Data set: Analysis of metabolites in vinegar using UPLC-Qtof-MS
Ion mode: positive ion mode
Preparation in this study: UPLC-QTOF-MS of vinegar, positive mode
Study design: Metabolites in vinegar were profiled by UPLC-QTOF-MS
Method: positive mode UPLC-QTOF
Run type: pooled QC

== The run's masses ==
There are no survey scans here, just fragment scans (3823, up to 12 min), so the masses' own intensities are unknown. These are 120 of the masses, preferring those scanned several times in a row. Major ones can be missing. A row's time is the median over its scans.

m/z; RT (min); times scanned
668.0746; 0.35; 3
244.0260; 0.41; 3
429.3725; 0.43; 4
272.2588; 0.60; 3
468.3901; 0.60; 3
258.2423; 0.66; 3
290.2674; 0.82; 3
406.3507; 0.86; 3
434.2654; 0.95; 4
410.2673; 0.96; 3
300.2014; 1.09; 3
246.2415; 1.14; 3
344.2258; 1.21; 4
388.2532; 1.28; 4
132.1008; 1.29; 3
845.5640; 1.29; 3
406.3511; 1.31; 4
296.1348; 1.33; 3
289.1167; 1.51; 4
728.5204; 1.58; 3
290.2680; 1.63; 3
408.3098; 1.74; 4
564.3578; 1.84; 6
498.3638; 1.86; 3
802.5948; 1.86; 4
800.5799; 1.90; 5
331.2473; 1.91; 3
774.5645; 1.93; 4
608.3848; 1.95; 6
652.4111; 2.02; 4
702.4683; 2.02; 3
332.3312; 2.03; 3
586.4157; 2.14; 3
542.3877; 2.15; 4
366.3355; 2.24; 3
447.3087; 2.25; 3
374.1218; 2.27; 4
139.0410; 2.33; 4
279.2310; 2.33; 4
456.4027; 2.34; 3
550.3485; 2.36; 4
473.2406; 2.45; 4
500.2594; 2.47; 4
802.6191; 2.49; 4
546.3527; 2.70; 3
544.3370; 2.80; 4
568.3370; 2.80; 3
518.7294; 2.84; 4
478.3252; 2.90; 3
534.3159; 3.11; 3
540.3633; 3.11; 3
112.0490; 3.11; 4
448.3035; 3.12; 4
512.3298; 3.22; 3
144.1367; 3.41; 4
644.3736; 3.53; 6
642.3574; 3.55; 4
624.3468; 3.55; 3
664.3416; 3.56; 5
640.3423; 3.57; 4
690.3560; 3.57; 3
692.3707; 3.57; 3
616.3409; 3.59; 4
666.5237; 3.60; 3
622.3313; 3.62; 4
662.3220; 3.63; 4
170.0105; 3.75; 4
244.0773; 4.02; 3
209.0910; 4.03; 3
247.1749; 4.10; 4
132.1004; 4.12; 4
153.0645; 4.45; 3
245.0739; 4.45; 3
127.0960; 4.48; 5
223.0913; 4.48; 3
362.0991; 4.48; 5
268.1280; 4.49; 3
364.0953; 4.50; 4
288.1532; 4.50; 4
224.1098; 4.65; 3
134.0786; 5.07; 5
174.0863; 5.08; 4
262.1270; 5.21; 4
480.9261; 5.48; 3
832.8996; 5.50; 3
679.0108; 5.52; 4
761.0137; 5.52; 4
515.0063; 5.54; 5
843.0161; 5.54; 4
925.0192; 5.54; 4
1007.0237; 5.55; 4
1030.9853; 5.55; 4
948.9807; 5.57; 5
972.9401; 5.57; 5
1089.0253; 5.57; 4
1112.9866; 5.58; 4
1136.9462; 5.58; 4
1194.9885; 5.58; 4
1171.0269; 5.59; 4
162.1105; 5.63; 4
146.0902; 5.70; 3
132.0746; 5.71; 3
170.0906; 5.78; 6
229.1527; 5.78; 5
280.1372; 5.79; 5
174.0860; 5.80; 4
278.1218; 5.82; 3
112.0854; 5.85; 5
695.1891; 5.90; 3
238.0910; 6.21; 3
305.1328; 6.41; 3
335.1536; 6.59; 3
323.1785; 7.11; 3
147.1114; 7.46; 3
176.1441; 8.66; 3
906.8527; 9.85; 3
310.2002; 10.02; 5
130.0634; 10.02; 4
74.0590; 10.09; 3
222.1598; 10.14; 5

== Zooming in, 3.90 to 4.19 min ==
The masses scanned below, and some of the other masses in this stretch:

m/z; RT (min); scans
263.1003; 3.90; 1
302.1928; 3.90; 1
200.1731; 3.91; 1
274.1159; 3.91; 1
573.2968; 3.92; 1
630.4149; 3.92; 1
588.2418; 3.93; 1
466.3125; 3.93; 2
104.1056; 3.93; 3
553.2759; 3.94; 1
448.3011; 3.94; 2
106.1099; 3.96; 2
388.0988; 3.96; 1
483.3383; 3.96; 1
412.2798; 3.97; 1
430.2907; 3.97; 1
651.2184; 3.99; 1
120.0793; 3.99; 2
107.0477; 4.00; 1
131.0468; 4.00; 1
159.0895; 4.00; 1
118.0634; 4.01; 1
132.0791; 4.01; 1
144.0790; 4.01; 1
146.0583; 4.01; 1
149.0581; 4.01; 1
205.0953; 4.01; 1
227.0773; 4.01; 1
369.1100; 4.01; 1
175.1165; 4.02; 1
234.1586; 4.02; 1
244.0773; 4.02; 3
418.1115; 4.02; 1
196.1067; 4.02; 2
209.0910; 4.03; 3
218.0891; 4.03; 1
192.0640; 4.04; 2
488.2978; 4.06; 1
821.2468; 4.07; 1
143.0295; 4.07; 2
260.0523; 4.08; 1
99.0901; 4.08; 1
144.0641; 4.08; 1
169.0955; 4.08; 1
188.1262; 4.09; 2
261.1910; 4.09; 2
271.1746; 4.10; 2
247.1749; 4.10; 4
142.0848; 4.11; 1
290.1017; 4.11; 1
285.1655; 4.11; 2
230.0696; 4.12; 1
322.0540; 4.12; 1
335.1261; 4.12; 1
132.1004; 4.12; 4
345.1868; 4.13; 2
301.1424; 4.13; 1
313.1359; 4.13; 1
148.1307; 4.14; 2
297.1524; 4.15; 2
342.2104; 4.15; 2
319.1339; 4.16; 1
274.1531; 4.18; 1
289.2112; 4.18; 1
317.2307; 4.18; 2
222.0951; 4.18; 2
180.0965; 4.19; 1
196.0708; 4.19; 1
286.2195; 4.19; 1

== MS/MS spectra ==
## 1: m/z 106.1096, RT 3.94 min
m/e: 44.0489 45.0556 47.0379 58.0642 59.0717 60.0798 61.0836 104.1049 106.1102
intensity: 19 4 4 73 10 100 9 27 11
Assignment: By mass alone: 60.0798 C3H10N+.

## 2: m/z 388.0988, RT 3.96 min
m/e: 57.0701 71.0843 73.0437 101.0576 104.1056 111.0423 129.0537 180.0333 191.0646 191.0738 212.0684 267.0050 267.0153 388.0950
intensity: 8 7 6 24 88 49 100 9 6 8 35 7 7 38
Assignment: Neutral losses: C6H8O6 to 212.0684. By mass alone: 104.1056 C5H14NO+, 71.0843 C5H11+, 57.0701 C4H9+. Often a marker: 104.1056 (choline); isomers are possible.

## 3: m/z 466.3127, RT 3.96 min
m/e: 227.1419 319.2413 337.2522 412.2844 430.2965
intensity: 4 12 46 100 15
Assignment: glycocholic acid, C26H43NO6, [M+H]+, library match (level 2). SMILES C12CC(O)CCC1(C)C1CC(O)C3(C)C(C(C)CCC(=O)NCC(=O)O)CCC3C1C(O)C2.
Assigned peaks: m/z 227.1419 C16H19O+ | m/z 319.2413 C24H31+ | m/z 337.2522 C24H33O+ | m/z 412.2844 C26H38NO3+ loss of 3 H2O | m/z 430.2965 C26H40NO4+ loss of 2 H2O

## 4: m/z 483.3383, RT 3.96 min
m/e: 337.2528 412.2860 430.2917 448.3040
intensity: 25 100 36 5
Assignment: Appears at about the same time as scan 3, and together they fit one molecule, C26H43NO6, as [M+H]+ there and [M+NH4]+ here. Tentatively glycocholic acid, CC(CCC(=O)NCC(=O)O)C1CCC2C3C(O)CC4CC(O)CCC4(C)C3CC(O)C12C (C26H43NO6, [M+NH4]+). (p = 0.69). Likely class: Steroids and steroid derivatives.
Chance of each structure for C26H43NO6 [M+NH4]+: glycocholic acid, CC(CCC(=O)NCC(=O)O)C1CCC2C3C(O)CC4CC(O)CCC4(C)C3CC(O)C12C (0.69) | glycohyocholic acid, CC(CCC(=O)NCC(=O)O)C1CCC2C3C(O)C(O)C4CC(O)CCC4(C)C3CCC12C (0.05) | other (0.26)
Assigned peaks: m/z 412.2860 C26H38NO3+ | m/z 430.2917 C26H40NO4+ loss of 2 H2O + NH3 | m/z 448.3040 C26H42NO5+ loss of H2O + NH3

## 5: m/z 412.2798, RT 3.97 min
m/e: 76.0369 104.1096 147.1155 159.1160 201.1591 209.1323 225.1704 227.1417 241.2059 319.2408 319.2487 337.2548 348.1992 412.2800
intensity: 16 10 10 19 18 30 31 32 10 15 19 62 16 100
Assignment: Ion formula C26H38NO3+; adduct and structure open. Possibly formed in the source. (p = 0.93).
Assigned peaks: m/z 147.1155 C11H15+ | m/z 159.1160 C12H15+ | m/z 209.1323 C16H17+ | m/z 227.1417 C16H19O+ | m/z 319.2408 C24H31+ loss of C2H7NO3 | m/z 412.2800 C26H38NO3+ precursor

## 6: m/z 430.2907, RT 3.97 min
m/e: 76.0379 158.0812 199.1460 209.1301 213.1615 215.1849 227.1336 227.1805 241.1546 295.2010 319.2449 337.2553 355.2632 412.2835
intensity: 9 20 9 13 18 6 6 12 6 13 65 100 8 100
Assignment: Comes out with scan 3, and together they fit one molecule, C26H43NO6, as [M+H]+ there and [M+H-2H2O]+ here. So this ion is probably C26H40NO4+.
Assigned peaks: m/z 76.0379 C2H6NO2+ | m/z 158.0812 C7H12NO3+ | m/z 199.1460 C15H19+ | m/z 209.1301 C16H17+ | m/z 213.1615 C16H21+ | m/z 227.1805 C17H23+ | m/z 241.1546 C17H21O+ | m/z 295.2010 C21H27O+ | m/z 355.2632 C24H35O2+ loss of C2H5NO2 | m/z 412.2835 C26H38NO3+ loss of H2O

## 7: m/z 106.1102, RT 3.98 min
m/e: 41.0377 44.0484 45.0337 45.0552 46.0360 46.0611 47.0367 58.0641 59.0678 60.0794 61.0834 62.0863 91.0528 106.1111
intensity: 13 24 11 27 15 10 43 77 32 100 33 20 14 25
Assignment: Neutral losses: C3H9N to 47.0367. By mass alone: 60.0794 C3H10N+.

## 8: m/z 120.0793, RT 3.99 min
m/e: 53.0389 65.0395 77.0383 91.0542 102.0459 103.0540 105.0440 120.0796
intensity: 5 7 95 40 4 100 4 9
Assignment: Ion formula C8H10N+; adduct and structure open. (p = 1.00).
Assigned peaks: m/z 53.0389 C4H5+ loss of C4H5N | m/z 65.0395 C5H5+ loss of C3H5N | m/z 77.0383 C6H5+ loss of C2H5N | m/z 91.0542 C7H7+ loss of CH3N | m/z 103.0540 C8H7+ loss of NH3 | m/z 120.0796 C8H10N+ precursor

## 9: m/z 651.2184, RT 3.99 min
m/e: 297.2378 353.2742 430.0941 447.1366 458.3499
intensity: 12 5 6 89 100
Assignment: No confident match or formula.

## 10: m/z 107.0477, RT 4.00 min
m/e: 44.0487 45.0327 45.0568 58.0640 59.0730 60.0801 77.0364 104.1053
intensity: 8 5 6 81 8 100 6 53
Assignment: By mass alone: 60.0801 C3H10N+, 58.0640 C3H8N+, 44.0487 C2H6N+.

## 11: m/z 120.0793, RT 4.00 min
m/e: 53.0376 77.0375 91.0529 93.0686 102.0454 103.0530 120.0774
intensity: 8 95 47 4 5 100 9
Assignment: Ion formula C8H10N+; adduct and structure open. (p = 1.00).
Assigned peaks: m/z 53.0376 C4H5+ loss of C4H5N | m/z 77.0375 C6H5+ loss of C2H5N | m/z 91.0529 C7H7+ loss of CH3N | m/z 93.0686 C7H9+ loss of HCN | m/z 103.0530 C8H7+ loss of NH3

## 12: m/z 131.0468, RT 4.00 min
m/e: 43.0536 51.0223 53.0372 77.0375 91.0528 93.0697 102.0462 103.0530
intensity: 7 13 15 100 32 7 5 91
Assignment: Ion formula C9H7O+; adduct and structure open. (p = 1.00).
Assigned peaks: m/z 51.0223 C4H3+ loss of C5H4O | m/z 77.0375 C6H5+ loss of C3H2O | m/z 103.0530 C8H7+ loss of CO

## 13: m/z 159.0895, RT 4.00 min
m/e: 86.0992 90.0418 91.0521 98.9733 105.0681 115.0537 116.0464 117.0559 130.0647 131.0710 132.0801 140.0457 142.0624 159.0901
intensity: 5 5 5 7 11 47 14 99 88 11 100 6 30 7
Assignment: Likely formula C10H10N2 ([M+H]+, ion C10H11N2+). (p = 0.77).
Chance of each structure for C10H10N2 [M+H]+: 1,2,3,4-tetrahydropyrrolo[2,3-b]indole, c1ccc2c3c([nH]c2c1)NCC3 (0.14) | other (0.86)
Assigned peaks: m/z 91.0521 C7H7+ loss of C3H4N2 | m/z 105.0681 C8H9+ loss of C2H2N2 | m/z 115.0537 C9H7+ loss of CH4N2 | m/z 130.0647 C9H8N+ loss of CH3N | m/z 132.0801 C9H10N+ loss of HCN | m/z 142.0624 C10H8N+ loss of NH3 | m/z 159.0901 C10H11N2+ precursor

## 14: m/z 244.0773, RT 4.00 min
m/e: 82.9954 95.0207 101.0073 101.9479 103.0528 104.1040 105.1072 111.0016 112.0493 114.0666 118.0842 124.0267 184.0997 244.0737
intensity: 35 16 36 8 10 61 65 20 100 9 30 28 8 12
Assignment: By mass alone: 118.0842 C5H12NO2+.

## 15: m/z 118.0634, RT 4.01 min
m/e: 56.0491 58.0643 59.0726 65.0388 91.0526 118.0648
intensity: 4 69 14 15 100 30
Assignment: Ion formula C8H8N+; adduct and structure open. (p = 1.00).
Assigned peaks: m/z 65.0388 C5H5+ loss of C3H3N | m/z 91.0526 C7H7+ loss of HCN | m/z 118.0648 C8H8N+ precursor

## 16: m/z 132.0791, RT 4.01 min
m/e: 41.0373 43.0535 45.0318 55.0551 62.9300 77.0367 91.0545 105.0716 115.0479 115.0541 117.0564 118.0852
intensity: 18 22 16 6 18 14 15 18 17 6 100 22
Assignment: Ion formula C9H10N+; adduct and structure open. Possibly formed in the source. (p = 0.97).
Assigned peaks: m/z 41.0373 C3H5+ loss of C6H5N | m/z 43.0535 C3H7+ loss of C6H3N | m/z 55.0551 C4H7+ loss of C5H3N | m/z 77.0367 C6H5+ loss of C3H5N | m/z 91.0545 C7H7+ loss of C2H3N | m/z 115.0541 C9H7+ loss of NH3

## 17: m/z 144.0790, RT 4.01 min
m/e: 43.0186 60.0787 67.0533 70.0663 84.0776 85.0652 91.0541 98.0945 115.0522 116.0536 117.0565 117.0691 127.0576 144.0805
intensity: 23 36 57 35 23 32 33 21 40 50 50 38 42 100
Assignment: Best ion formula, uncertain: C10H10N+. Possibly formed in the source.

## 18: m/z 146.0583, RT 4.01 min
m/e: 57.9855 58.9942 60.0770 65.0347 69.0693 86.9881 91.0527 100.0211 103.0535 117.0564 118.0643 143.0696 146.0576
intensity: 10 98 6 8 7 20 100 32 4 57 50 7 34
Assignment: Ion formula C9H8NO+; adduct and structure open. Possibly formed in the source. (p = 0.95).
Assigned peaks: m/z 91.0527 C7H7+ loss of C2HNO | m/z 103.0535 C8H7+ loss of HNCO | m/z 118.0643 C8H8N+ loss of CO | m/z 146.0576 C9H8NO+ precursor

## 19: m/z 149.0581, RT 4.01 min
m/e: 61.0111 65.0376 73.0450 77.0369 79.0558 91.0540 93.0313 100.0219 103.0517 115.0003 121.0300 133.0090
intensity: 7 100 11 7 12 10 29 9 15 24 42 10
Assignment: Best ion formula, uncertain: C9H9O2+. (p = 0.68).
Assigned peaks: m/z 65.0376 C5H5+ loss of C4H4O2 | m/z 77.0369 C6H5+ loss of C3H4O2 | m/z 91.0540 C7H7+ loss of C2H2O2 | m/z 93.0313 C6H5O+ loss of C3H4O | m/z 103.0517 C8H7+ loss of CH2O2

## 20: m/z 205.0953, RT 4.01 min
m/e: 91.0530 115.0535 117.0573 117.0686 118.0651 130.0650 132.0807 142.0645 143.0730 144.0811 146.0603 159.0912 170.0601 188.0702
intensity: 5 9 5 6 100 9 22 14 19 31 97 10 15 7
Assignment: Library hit: Tryptophan; C11H12N2O2; [M+H]+; NC(Cc1c[nH]c2ccccc12)C(=O)O.
Assigned peaks: m/z 91.0530 C7H7+ | m/z 115.0535 C9H7+ loss of C2H6N2O2 | m/z 117.0686 C9H9+ loss of C2H4N2O2 | m/z 118.0651 C8H8N+ from *c1c[nH]c2ccccc12 | m/z 130.0650 C9H8N+ indolylmethyl (quinolinium) | m/z 132.0807 C9H10N+ from *Cc1c[nH]c2ccccc12 | m/z 142.0645 C10H8N+ loss of CH5NO2 | m/z 144.0811 C10H10N+ loss of CH3NO2 | m/z 146.0603 C9H8NO+ loss of C2H5NO | m/z 159.0912 C10H11N2+ tryptophan immonium | m/z 170.0601 C11H8NO+ loss of H2O + NH3 | m/z 188.0702 C11H10NO2+ loss of NH3

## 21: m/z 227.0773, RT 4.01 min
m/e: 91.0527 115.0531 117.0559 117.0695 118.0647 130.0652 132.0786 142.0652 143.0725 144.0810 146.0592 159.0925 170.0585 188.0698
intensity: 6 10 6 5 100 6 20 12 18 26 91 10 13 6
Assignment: Comes out with scan 20, and together they fit one molecule, C11H12N2O2, as [M+H]+ there and [M+Na]+ here. Tentatively Tryptophan, NC(Cc1c[nH]c2ccccc12)C(=O)O (C11H12N2O2, [M+Na]+). This ion alone may not settle the call. (p = 0.67).
Assigned peaks: m/z 115.0531 C9H7+ | m/z 117.0695 C9H9+ | m/z 118.0647 C8H8N+ | m/z 130.0652 C9H8N+ loss of C2H4NNaO2 | m/z 142.0652 C10H8N+ loss of CH4NNaO2 | m/z 144.0810 C10H10N+ loss of CH2NNaO2 | m/z 146.0592 C9H8NO+ loss of C2H4NNaO | m/z 159.0925 C10H11N2+ loss of CHNaO2 | m/z 188.0698 C11H10NO2+ loss of H2NNa

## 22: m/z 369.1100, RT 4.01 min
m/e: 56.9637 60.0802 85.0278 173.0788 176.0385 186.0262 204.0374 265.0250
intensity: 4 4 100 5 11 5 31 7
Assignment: Formula candidates: C16H21N2O6S+, score 0.11.

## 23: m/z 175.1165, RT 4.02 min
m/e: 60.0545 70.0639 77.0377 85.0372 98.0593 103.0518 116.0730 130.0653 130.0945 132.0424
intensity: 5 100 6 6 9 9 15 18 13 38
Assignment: [M+H]+ of C6H14N4O2, probably Arginine, NC(N)=NCCCC(N)C(=O)O. (p = 0.79).
Chance of each structure for C6H14N4O2 [M+H]+: Arginine, NC(N)=NCCCC(N)C(=O)O (0.79) | other (0.21)
Assigned peaks: m/z 70.0639 C4H8N+ | m/z 98.0593 C5H8NO+ loss of CH7N3O

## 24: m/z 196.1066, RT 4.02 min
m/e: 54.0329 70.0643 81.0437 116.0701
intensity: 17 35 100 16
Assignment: [M+H]+ of C9H13N3O2, probably 1-(1H-imidazol-5-ylmethyl)pyrrolidine-2-carboxylic acid, O=C(O)C1CCCN1Cc1cnc[nH]1. (p = 0.74).
Chance of each structure for C9H13N3O2 [M+H]+: 1-(1H-imidazol-5-ylmethyl)pyrrolidine-2-carboxylic acid, O=C(O)C1CCCN1Cc1cnc[nH]1 (0.74) | other (0.26)
Assigned peaks: m/z 54.0329 C3H4N+ | m/z 70.0643 C4H8N+ pyrrolinium (proline/pyrrolidine immonium) | m/z 81.0437 C4H5N2+ from *Cc1cnc[nH]1 | m/z 116.0701 C5H10NO2+ from *N1CCCC1C(=O)O

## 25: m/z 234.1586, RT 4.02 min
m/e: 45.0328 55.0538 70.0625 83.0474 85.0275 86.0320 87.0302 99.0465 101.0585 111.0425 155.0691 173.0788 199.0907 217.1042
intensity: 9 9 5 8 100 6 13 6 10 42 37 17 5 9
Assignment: By mass alone: 55.0538 C4H7+, 45.0328 C2H5O+.

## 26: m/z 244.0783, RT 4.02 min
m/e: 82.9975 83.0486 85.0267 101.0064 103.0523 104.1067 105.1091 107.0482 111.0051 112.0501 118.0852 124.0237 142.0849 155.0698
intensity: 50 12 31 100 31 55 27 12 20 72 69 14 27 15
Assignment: By mass alone: 118.0852 C5H12NO2+, 104.1067 C5H14NO+. Often a marker: 104.1067 (choline); isomers are possible.

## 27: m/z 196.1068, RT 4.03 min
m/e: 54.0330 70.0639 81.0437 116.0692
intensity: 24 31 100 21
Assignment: [M+H]+ of C9H13N3O2, probably 1-(1H-imidazol-5-ylmethyl)pyrrolidine-2-carboxylic acid, O=C(O)C1CCCN1Cc1cnc[nH]1. (p = 0.74).
Chance of each structure for C9H13N3O2 [M+H]+: 1-(1H-imidazol-5-ylmethyl)pyrrolidine-2-carboxylic acid, O=C(O)C1CCCN1Cc1cnc[nH]1 (0.74) | other (0.26)
Assigned peaks: m/z 54.0330 C3H4N+ | m/z 70.0639 C4H8N+ pyrrolinium (proline/pyrrolidine immonium) | m/z 81.0437 C4H5N2+ from *Cc1cnc[nH]1 | m/z 116.0692 C5H10NO2+ from *N1CCCC1C(=O)O

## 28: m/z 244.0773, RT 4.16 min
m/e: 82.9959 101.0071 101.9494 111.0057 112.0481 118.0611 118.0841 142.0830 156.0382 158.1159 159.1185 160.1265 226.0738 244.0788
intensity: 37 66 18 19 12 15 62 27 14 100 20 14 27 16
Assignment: Likely formula C8H15NO6 ([M+Na]+, ion C8H15NNaO6+). (p = 0.93). Likely class: Organooxygen compounds. This ion alone may not settle the call.
Assigned peaks: m/z 118.0611 C6H9NNa+ | m/z 118.0841 C5H12NO2+ | m/z 142.0830 C5H13NNaO2+ | m/z 244.0788 C8H15NNaO6+ precursor

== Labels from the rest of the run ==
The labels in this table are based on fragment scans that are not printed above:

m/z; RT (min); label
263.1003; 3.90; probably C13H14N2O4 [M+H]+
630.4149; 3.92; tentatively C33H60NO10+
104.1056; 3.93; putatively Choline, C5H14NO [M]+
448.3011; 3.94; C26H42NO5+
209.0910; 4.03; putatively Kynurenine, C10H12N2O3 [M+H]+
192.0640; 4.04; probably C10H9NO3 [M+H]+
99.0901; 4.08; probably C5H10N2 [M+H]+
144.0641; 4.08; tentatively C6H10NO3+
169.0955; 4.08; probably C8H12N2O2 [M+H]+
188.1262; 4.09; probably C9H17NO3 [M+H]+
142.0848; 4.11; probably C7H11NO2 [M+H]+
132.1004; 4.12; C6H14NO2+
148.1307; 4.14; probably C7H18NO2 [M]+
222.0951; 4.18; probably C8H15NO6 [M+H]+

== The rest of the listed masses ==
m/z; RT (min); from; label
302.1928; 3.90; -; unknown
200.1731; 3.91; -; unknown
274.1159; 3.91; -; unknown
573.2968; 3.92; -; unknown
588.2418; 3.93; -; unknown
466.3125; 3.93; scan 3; putatively glycocholic acid, C26H43NO6 [M+H]+
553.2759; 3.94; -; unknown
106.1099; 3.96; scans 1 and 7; unknown
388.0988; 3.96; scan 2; unknown
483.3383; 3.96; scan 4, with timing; probably [M+NH4]+ of the molecule that gives 466.3125 (putatively glycocholic acid)
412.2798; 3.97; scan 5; probably C26H38NO3+
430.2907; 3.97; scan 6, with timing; probably [M+H-2H2O]+ of the molecule that gives 466.3125 (putatively glycocholic acid)
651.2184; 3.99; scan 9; unknown
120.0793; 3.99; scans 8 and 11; C8H10N+
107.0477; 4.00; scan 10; unknown
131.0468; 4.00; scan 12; C9H7O+
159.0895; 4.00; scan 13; probably C10H10N2 [M+H]+
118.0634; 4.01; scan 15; C8H8N+
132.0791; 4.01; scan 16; C9H10N+
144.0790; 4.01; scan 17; tentatively C10H10N+
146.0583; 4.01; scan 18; C9H8NO+
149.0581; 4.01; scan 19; tentatively C9H9O2+
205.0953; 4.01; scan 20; putatively Tryptophan, C11H12N2O2 [M+H]+
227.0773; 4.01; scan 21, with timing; probably [M+Na]+ of the molecule that gives 205.0953 (putatively Tryptophan)
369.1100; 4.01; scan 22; unknown
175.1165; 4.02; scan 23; likely Arginine, C6H14N4O2 [M+H]+
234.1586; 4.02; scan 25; unknown
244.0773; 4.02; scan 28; probably C8H15NO6 [M+Na]+
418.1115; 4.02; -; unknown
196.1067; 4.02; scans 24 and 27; likely 1-(1H-imidazol-5-ylmethyl)pyrrolidine-2-carboxylic acid, C9H13N3O2 [M+H]+
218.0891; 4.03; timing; probably [M+Na]+ of the molecule that gives 196.1067 (C9H13N3O2)
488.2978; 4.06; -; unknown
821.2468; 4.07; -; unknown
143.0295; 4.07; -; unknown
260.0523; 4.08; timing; probably [M+K]+ of the molecule that gives 244.0773 (C8H15NO6)
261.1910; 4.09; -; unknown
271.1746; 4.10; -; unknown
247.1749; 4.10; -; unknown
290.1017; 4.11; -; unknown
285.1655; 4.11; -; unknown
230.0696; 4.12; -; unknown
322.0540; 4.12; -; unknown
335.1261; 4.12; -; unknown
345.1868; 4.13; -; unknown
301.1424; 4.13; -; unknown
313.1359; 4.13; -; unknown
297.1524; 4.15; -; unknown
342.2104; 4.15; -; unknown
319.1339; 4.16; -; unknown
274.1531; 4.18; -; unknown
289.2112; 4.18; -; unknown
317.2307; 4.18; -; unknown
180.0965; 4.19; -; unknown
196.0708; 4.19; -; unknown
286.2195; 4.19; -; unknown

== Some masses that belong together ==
- At 3.93 min, 3 masses probably come from one molecule, putatively glycocholic acid (C26H43NO6): 466.3125 [M+H]+, 483.3383 [M+NH4]+ and 430.2907 [M+H-2H2O]+.
- At 4.01 min, 2 masses probably come from one molecule, putatively Tryptophan (C11H12N2O2): 205.0953 [M+H]+ and 227.0773 [M+Na]+.
- At 4.02 min, 2 masses probably come from one molecule, C8H15NO6: 244.0773 [M+Na]+ and 260.0523 [M+K]+.
- At 4.02 min, 2 masses probably come from one molecule, likely 1-(1H-imidazol-5-ylmethyl)pyrrolidine-2-carboxylic acid (C9H13N3O2): 196.1067 [M+H]+ and 218.0891 [M+Na]+.